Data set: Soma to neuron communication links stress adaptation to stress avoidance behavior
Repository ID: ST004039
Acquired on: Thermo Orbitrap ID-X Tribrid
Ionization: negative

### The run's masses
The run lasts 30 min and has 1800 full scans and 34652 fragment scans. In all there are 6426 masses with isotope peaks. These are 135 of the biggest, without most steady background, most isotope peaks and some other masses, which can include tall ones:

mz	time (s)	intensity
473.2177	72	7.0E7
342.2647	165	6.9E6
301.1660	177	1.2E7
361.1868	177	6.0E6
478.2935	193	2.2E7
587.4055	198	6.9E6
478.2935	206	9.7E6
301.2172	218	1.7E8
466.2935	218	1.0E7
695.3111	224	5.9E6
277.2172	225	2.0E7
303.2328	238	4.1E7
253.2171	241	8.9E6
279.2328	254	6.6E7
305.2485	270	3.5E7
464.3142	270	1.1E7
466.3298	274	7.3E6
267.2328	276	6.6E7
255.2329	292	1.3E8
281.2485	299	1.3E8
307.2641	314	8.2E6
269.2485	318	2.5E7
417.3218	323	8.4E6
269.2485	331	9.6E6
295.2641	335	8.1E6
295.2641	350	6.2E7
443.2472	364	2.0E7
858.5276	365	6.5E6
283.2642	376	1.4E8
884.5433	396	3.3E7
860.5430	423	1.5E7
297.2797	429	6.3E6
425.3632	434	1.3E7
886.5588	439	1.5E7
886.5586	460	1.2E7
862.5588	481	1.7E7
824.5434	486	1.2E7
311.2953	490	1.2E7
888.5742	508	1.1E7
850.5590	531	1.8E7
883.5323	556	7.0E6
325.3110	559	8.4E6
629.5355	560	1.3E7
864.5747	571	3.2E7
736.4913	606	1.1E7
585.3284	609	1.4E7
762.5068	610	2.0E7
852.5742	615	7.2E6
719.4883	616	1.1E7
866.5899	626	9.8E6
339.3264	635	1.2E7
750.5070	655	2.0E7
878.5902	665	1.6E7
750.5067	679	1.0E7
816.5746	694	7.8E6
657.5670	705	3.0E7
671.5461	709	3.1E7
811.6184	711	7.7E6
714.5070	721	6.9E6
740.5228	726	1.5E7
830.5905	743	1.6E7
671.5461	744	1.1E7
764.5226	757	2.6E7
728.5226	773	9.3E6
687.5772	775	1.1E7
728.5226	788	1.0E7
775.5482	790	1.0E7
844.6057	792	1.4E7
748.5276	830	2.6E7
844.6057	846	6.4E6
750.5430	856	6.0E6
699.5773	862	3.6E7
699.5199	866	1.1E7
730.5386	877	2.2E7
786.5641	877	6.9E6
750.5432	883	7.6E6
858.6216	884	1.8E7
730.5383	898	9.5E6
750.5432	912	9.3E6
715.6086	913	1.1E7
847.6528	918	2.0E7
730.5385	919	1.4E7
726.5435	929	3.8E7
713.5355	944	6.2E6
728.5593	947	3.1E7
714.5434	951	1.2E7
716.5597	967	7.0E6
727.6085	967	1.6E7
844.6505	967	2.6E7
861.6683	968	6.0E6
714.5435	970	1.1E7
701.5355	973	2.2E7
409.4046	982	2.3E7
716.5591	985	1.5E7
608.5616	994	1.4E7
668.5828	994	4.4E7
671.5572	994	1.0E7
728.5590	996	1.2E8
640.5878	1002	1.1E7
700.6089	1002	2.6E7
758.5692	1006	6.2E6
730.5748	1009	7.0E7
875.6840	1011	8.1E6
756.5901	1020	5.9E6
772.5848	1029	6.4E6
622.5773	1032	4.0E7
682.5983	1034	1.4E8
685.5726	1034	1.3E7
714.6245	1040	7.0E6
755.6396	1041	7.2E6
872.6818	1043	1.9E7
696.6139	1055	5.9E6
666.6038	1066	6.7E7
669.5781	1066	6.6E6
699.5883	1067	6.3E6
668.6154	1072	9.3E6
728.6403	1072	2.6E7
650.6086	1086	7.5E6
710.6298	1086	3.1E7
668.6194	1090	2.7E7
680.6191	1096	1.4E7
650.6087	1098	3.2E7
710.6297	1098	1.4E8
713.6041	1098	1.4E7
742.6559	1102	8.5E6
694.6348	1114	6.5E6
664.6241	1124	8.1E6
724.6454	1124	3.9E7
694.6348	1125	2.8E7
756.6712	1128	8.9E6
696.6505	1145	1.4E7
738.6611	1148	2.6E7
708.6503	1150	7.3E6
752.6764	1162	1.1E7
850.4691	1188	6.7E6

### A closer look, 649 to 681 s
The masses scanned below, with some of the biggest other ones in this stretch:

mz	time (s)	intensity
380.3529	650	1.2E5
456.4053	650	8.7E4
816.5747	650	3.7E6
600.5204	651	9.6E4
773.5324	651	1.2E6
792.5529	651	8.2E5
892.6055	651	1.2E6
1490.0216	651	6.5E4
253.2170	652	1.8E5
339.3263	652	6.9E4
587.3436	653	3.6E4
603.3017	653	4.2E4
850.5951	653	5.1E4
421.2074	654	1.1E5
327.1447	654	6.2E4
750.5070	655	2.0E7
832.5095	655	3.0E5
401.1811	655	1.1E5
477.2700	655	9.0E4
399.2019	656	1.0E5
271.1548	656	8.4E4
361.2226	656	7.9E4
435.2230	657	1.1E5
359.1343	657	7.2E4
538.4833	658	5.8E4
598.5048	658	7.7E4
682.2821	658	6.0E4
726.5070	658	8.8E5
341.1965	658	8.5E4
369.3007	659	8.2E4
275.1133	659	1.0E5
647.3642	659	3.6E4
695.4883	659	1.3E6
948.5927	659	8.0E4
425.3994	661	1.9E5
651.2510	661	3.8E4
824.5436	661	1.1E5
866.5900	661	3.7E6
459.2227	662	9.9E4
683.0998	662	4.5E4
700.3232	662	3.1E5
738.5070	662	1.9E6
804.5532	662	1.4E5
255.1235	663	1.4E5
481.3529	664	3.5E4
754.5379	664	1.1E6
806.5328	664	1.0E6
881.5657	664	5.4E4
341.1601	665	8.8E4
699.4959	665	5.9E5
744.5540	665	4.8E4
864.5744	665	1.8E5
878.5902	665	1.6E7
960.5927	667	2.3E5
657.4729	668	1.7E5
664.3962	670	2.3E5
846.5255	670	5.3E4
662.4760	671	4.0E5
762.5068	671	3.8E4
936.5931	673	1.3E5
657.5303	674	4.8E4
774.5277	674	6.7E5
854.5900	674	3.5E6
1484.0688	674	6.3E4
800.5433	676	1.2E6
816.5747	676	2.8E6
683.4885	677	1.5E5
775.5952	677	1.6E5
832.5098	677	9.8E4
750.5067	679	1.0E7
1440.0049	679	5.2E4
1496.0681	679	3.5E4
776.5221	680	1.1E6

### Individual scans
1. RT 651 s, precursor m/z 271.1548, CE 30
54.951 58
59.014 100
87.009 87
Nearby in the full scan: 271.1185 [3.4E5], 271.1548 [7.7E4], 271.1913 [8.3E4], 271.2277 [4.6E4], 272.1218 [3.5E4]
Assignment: Ion formula probably C14H23O5-. (p = 0.90) The spectrum may be mixed.
Peak formulas, by exact mass:
- 59.014 = C2H3O2-
- 87.009 = C3H3O3-

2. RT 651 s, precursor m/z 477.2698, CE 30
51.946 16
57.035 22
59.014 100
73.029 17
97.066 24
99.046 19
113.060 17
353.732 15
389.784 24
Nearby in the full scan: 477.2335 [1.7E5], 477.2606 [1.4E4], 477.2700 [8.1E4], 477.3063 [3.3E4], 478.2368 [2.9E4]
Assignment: Ion formula probably C23H41O10-. Another ion of the same compound would help confirm this. (p = 0.71) The spectrum may be mixed.
Peak formulas, by exact mass:
- 57.035 = C3H5O-
- 59.014 = C2H3O2-
- 73.029 = C3H5O2-
- 97.066 = C6H9O-
- 99.046 = C5H7O2-
- 113.060 = C6H9O2-

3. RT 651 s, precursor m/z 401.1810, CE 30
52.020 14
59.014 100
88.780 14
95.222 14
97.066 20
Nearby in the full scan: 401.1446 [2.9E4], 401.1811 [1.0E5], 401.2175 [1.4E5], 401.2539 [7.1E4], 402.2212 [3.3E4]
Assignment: Ion formula probably C19H29O9-. (p = 0.90) The spectrum may be mixed.
Peak formulas, by exact mass:
- 59.014 = C2H3O2-
- 97.066 = C6H9O-

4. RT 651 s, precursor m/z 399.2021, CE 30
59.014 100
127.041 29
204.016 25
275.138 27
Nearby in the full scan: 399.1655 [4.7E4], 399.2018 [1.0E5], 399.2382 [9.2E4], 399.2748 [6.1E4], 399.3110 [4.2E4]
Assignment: Ion formula probably C20H31O8-. (p = 0.65) The spectrum may be mixed.
Peak formulas, by exact mass:
- 59.014 = C2H3O2-
- 127.041 = C6H7O3-

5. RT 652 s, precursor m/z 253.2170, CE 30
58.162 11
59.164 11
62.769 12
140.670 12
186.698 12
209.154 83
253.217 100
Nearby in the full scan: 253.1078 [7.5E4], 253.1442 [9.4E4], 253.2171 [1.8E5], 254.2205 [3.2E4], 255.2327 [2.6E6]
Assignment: Composition C16H29O2-; not identified further. A better scan would help confirm this. (p = 0.98) The spectrum may be mixed.
Peak formulas, by exact mass:
- 209.154 = C13H21O2- (loss of C3H8)
- 253.217 = C16H29O2- precursor

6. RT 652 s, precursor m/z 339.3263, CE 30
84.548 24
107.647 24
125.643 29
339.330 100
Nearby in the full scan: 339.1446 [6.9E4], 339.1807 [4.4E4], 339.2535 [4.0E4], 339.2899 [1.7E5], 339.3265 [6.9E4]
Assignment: Ion formula probably C22H43O2-. A better scan would help confirm this. The spectrum may be mixed.

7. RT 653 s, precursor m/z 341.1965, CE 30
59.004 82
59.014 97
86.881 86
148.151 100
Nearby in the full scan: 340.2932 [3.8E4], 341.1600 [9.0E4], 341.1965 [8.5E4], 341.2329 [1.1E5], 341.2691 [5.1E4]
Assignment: Composition C18H29O6-; not identified further. A better scan would help confirm this. The spectrum may be mixed.

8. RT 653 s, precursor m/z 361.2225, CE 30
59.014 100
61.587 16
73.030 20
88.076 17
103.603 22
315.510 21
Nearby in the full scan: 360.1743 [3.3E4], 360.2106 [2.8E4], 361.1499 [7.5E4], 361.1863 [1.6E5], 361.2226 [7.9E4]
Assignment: Composition C18H33O7-; not identified further. (p = 0.91) The spectrum may be mixed.
Peak formulas, by exact mass:
- 59.014 = C2H3O2-
- 73.030 = C3H5O2-

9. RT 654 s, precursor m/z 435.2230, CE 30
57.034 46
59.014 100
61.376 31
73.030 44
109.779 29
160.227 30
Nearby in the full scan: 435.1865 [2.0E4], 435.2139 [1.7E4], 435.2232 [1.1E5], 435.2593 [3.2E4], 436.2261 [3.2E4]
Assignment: Ion formula probably C20H35O10-. (p = 0.89).
Peak formulas, by exact mass:
- 57.034 = C3H5O-
- 59.014 = C2H3O2-
- 73.030 = C3H5O2-

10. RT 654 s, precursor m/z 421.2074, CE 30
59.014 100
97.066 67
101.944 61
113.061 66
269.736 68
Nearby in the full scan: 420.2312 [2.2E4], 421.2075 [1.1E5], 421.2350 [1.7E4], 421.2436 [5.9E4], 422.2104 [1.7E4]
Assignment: Ion formula probably C19H33O10-. A better scan would help confirm this. (p = 0.79).
Peak formulas, by exact mass:
- 59.014 = C2H3O2-
- 97.066 = C6H9O-
- 113.061 = C6H9O2-

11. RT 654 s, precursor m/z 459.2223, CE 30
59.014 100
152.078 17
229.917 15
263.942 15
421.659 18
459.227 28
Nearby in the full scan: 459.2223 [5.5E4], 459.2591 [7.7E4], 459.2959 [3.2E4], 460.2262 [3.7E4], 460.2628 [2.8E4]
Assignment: Not annotated. The spectrum may be mixed.

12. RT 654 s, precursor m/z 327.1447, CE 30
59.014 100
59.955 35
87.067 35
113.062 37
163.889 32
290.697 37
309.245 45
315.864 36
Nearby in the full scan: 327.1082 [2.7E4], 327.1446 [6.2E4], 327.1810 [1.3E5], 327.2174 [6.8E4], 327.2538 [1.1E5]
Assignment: Composition C16H23O7-; not identified further. A better scan would help confirm this. The spectrum may be mixed.

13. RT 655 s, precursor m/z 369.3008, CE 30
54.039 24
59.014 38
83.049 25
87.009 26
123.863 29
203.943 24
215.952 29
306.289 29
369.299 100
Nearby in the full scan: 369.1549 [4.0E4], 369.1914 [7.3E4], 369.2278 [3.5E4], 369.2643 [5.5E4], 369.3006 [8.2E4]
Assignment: Ion formula probably C22H41O4-. The spectrum may be mixed.

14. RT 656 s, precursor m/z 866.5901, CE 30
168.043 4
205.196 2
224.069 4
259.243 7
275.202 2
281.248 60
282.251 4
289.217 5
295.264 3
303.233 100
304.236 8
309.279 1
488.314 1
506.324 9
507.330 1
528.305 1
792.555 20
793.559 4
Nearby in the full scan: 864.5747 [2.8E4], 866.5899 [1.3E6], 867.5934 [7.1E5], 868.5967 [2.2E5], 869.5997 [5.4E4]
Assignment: [M+CH3COO]- of PC 18:1_20:4, C46H82NO8P (rule-based lipid annotation). Chain lengths come from the fragments; sn-positions and double-bond positions are open.
Peak formulas, by exact mass:
- 259.243 = C19H31-
- 281.248 = C18H33O2-
- 289.217 = C19H29O2-
- 303.233 = C20H31O2-
- 506.324 = C25H49NO7P-
- 792.555 = C45H79NO8P- (loss of C3H6O2)

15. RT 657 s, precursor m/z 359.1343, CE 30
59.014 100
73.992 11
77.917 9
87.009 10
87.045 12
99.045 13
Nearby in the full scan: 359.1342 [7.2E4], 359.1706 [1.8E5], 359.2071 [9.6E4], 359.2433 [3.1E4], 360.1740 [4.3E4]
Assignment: Ion formula probably C16H23O9-. (p = 0.66) The spectrum may be mixed.
Peak formulas, by exact mass:
- 59.014 = C2H3O2-
- 87.009 = C3H3O3-
- 87.045 = C4H7O2-
- 99.045 = C5H7O2-

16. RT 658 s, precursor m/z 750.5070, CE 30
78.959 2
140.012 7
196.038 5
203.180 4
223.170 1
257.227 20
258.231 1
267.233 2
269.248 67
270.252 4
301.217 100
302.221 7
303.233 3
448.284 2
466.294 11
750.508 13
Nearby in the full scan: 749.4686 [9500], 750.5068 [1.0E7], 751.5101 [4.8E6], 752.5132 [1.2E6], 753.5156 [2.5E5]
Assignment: Fragments are those of a phosphatidylethanolamine. Mass fits PE 17:0_20:5, C42H74NO8P, as [M-H]-.
Peak formulas, by exact mass:
- 140.012 = C2H7NO4P-
- 196.038 = C5H11NO5P-
- 257.227 = C19H29-
- 269.248 = C17H33O2-
- 301.217 = C20H29O2-
- 466.294 = C22H45NO7P-
- 750.508 = C42H73NO8P- precursor

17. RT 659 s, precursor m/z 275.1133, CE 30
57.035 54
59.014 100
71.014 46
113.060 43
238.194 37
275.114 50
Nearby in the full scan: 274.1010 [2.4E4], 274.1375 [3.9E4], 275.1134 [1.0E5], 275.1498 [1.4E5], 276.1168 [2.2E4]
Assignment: Composition C12H19O7-; not identified further. (p = 0.91).
Peak formulas, by exact mass:
- 57.035 = C3H5O-
- 59.014 = C2H3O2-
- 71.014 = C3H3O2-
- 113.060 = C6H9O2-
- 275.114 = C12H19O7- precursor

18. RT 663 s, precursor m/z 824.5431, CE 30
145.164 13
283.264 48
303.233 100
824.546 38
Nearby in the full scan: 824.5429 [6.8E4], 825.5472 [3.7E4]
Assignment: Composition C45H79NO10P-; not identified further. (p = 0.90).
Peak formulas, by exact mass:
- 283.264 = C18H35O2-
- 303.233 = C20H31O2-
- 824.546 = C45H79NO10P- precursor

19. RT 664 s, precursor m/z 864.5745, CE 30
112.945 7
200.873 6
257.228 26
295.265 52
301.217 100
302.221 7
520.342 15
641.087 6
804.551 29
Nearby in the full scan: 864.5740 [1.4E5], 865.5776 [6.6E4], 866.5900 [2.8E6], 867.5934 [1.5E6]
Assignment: Lipid: PC 19:1_20:5 (C47H82NO8P, [M+HCOO]-). Double-bond positions are not determined.
Peak formulas, by exact mass:
- 295.265 = C19H35O2-
- 301.217 = C20H29O2-
- 520.342 = C26H51NO7P-

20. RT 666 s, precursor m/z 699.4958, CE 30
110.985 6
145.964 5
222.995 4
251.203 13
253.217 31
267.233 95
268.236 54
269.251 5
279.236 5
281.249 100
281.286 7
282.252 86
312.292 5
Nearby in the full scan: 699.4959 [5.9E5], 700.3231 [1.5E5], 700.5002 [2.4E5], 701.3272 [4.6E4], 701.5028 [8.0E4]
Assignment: Likely formula C39H73O8P ([M-H]-, ion C39H72O8P-). (p = 0.96).
Chance of each structure for C39H73O8P [M-H]-:
- CCCCCCCC=CCCCCCCCC(=O)OC(COC(=O)CCCCCCCC=CCCCCCCCC)COP(=O)(O)OC (21%)
- CCCCCCCC=CCCCCCCCC(=O)OCC(COP(=O)(O)OC)OC(=O)CCCCCCCC=CCCCCCCCC (21%)
- CCCCCCC=CCC=CCCCCCCCC(=O)OC(COC(=O)CCCCCCCCCCCCCCC)COP(=O)(O)OC (5%)
- not listed (53%)
Peak formulas, by exact mass:
- 110.985 = CH4O4P-
- 253.217 = C16H29O2-
- 267.233 = C17H31O2-
- 281.249 = C18H33O2-
- 281.286 = C19H37O-

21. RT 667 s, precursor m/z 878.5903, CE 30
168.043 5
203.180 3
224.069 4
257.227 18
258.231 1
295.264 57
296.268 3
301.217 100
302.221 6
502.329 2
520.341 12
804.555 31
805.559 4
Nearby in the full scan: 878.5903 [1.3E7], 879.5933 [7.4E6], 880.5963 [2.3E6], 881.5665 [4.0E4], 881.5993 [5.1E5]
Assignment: The fragments point to phosphatidylcholine: PC 19:1_20:5, C47H82NO8P, [M+CH3COO]-. Double-bond positions are not determined.
Peak formulas, by exact mass:
- 168.043 = C4H11NO4P-
- 224.069 = C7H15NO5P-
- 257.227 = C19H29-
- 295.264 = C19H35O2-
- 301.217 = C20H29O2-
- 520.341 = C26H51NO7P-
- 804.555 = C46H79NO8P- (loss of C3H6O2)

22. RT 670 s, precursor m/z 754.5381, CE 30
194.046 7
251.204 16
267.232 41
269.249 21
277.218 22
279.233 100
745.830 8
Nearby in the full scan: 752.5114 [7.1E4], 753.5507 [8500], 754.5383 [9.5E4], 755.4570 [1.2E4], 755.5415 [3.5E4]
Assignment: Likely formula C42H78NO8P ([M-H]-, ion C42H77NO8P-). (p = 0.96). Likely class: Glycerophospholipids.
Peak formulas, by exact mass:
- 194.046 = C9H8NO4-
- 267.232 = C17H31O2-
- 269.249 = C17H33O2-
- 279.233 = C18H31O2-

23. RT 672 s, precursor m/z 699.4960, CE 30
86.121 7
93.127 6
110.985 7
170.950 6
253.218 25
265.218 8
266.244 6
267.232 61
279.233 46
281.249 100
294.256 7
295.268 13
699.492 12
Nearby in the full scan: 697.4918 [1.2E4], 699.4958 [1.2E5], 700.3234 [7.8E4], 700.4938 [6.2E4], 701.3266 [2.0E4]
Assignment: Likely formula C39H73O8P ([M-H]-, ion C39H72O8P-). (p = 0.95).
Chance of each structure for C39H73O8P [M-H]-:
- CCCCCCCC=CCCCCCCCC(=O)OC(COC(=O)CCCCCCCC=CCCCCCCCC)COP(=O)(O)OC (21%)
- CCCCCCCC=CCCCCCCCC(=O)OCC(COP(=O)(O)OC)OC(=O)CCCCCCCC=CCCCCCCCC (20%)
- not listed (59%)
Peak formulas, by exact mass:
- 110.985 = CH4O4P-
- 253.218 = C16H29O2-
- 265.218 = C17H29O2-
- 267.232 = C17H31O2-
- 279.233 = C18H31O2-
- 281.249 = C18H33O2-
- 699.492 = C39H72O8P- precursor

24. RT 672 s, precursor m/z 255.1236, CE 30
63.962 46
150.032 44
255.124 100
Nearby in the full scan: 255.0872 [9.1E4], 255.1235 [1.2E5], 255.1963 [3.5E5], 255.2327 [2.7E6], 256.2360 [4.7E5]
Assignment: Ion formula probably C13H19O5-. A better scan would help confirm this. The spectrum may be mixed.

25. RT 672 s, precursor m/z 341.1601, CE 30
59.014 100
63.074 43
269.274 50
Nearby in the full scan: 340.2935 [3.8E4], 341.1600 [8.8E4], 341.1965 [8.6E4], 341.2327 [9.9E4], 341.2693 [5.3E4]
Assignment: Ion formula probably C17H25O7-. (p = 0.85) The spectrum may be mixed.
Peak formulas, by exact mass:
- 59.014 = C2H3O2-

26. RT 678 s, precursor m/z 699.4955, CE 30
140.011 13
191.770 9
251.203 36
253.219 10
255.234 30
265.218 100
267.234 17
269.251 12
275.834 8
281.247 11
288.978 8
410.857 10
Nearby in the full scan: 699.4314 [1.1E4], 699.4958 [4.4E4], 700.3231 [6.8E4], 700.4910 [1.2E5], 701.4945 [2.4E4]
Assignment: Likely formula C39H73O8P ([M-H]-, ion C39H72O8P-). (p = 0.88).
Chance of each structure for C39H73O8P [M-H]-:
- CCCCC=CCC=CCCCCCCCC(=O)OC(COC(=O)CCCCCCCCCCCCCCCCC)COP(=O)(O)OC (17%)
- CCCCC=CCC=CCCCCCCCC(=O)OC(COC(=O)CCCCCCCCCCCCCCCC)COP(=O)(O)OCC (12%)
- CCCCCCCC=CCCCCCCCC(=O)OC(COC(=O)CCCCCCCC=CCCCCCCCC)COP(=O)(O)OC (11%)
- CCCCCCCC=CCCCCCCCC(=O)OCC(COP(=O)(O)OC)OC(=O)CCCCCCCC=CCCCCCCCC (7%)
- CCCC=CCC=CCCCCCCCC(=O)OC(COC(=O)CCCCCCCCCCCCCCCCCC)COP(=O)(O)OC (6%)
- not listed (47%)
Peak formulas, by exact mass:
- 140.011 = C6H4O4-•
- 255.234 = C16H31O2-
- 265.218 = C17H29O2-
- 267.234 = C17H31O2-

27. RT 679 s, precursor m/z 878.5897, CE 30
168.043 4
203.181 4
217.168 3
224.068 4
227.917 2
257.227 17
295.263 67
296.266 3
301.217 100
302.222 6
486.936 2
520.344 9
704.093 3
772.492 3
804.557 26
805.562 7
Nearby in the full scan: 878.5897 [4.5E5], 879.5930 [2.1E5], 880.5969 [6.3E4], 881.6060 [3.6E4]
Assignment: Level 3: PC 19:1_20:5 | C47H82NO8P | [M+CH3COO]-. Chain lengths come from the fragments; sn-positions and double-bond positions are open.
Peak formulas, by exact mass:
- 168.043 = C4H11NO4P-
- 257.227 = C19H29-
- 295.263 = C19H35O2-
- 301.217 = C20H29O2-

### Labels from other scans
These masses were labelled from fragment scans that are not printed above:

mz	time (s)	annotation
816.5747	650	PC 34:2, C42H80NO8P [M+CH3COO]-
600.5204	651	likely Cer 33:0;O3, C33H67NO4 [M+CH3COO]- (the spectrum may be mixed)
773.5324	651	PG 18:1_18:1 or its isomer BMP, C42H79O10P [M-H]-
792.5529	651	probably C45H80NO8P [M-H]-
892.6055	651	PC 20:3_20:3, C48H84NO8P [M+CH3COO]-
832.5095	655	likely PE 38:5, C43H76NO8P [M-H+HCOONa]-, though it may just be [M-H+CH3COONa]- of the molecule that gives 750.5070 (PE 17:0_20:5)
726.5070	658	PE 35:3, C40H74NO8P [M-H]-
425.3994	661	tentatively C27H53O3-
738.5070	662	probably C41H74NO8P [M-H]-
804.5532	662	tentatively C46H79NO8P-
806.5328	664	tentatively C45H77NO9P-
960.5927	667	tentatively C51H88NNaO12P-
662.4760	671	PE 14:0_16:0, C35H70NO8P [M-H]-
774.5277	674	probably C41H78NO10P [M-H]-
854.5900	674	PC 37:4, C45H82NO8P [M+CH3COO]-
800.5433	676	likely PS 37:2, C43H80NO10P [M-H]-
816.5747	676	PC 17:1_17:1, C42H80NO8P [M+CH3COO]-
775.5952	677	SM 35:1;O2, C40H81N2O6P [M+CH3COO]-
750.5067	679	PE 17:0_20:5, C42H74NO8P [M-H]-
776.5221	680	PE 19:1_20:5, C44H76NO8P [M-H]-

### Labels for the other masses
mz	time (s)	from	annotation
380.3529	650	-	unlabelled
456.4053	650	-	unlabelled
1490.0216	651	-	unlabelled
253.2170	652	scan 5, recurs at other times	probably C16H29O2- (the spectrum may be mixed) (perhaps background, or a peak's tail)
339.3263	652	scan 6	tentatively C22H43O2- (the spectrum may be mixed)
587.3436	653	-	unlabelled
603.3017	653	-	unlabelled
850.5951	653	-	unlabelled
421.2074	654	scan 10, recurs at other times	tentatively C19H33O10- (perhaps background, or a peak's tail)
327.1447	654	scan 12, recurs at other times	probably C16H23O7- (the spectrum may be mixed) (perhaps background, or a peak's tail)
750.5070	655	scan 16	PE 17:0_20:5, C42H74NO8P [M-H]-
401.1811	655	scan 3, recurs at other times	tentatively C19H29O9- (the spectrum may be mixed) (perhaps background, or a peak's tail)
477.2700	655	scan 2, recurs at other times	tentatively C23H41O10- (the spectrum may be mixed) (perhaps background, or a peak's tail)
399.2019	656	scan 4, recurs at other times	tentatively C20H31O8- (the spectrum may be mixed) (perhaps background, or a peak's tail)
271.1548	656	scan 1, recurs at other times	tentatively C14H23O5- (the spectrum may be mixed) (perhaps background, or a peak's tail)
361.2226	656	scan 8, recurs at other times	C18H33O7- (the spectrum may be mixed) (perhaps background, or a peak's tail)
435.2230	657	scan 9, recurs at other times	tentatively C20H35O10- (perhaps background, or a peak's tail)
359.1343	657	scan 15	tentatively C16H23O9- (the spectrum may be mixed)
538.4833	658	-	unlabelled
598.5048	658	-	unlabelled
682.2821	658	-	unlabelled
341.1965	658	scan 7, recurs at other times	probably C18H29O6- (the spectrum may be mixed) (perhaps background, or a peak's tail)
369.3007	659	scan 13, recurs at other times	tentatively C22H41O4- (the spectrum may be mixed) (perhaps background, or a peak's tail)
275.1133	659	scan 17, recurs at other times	C12H19O7- (perhaps background, or a peak's tail)
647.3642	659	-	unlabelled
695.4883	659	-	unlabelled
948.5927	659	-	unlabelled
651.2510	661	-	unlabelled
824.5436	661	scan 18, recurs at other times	C45H79NO10P- (perhaps background, or a peak's tail)
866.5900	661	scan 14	PC 18:1_20:4, C46H82NO8P [M+CH3COO]-
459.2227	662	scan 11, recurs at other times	unlabelled (perhaps background, or a peak's tail)
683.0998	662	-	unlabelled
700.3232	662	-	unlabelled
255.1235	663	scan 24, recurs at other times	tentatively C13H19O5- (the spectrum may be mixed) (perhaps background, or a peak's tail)
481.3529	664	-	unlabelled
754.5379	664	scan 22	probably C42H78NO8P [M-H]-
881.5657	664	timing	probably [M+NO3]- of the molecule that gives 878.5902 (PC 19:1_20:5)
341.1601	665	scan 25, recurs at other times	tentatively C17H25O7- (the spectrum may be mixed) (perhaps background, or a peak's tail)
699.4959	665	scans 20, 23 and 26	probably C39H73O8P [M-H]-
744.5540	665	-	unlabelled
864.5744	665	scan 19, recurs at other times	PC 19:1_20:5, C47H82NO8P [M+HCOO]- (perhaps background, or a peak's tail)
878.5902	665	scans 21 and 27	PC 19:1_20:5, C47H82NO8P [M+CH3COO]-
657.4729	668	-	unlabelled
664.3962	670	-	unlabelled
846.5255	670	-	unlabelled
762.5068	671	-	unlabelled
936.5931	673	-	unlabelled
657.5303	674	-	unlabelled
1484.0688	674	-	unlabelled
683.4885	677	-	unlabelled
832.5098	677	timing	probably [M-H+CH3COONa]- of the molecule that gives 750.5067 (PE 17:0_20:5)
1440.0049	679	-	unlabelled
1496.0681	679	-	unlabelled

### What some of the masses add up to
- At 665 s, 2 masses probably come from one molecule, PC 19:1_20:5 (C47H82NO8P): 878.5902 [M+CH3COO]- and 881.5657 [M+NO3]-.
- At 679 s, 2 masses probably come from one molecule, PE 17:0_20:5 (C42H74NO8P): 750.5067 [M-H]- and 832.5098 [M-H+CH3COONa]-.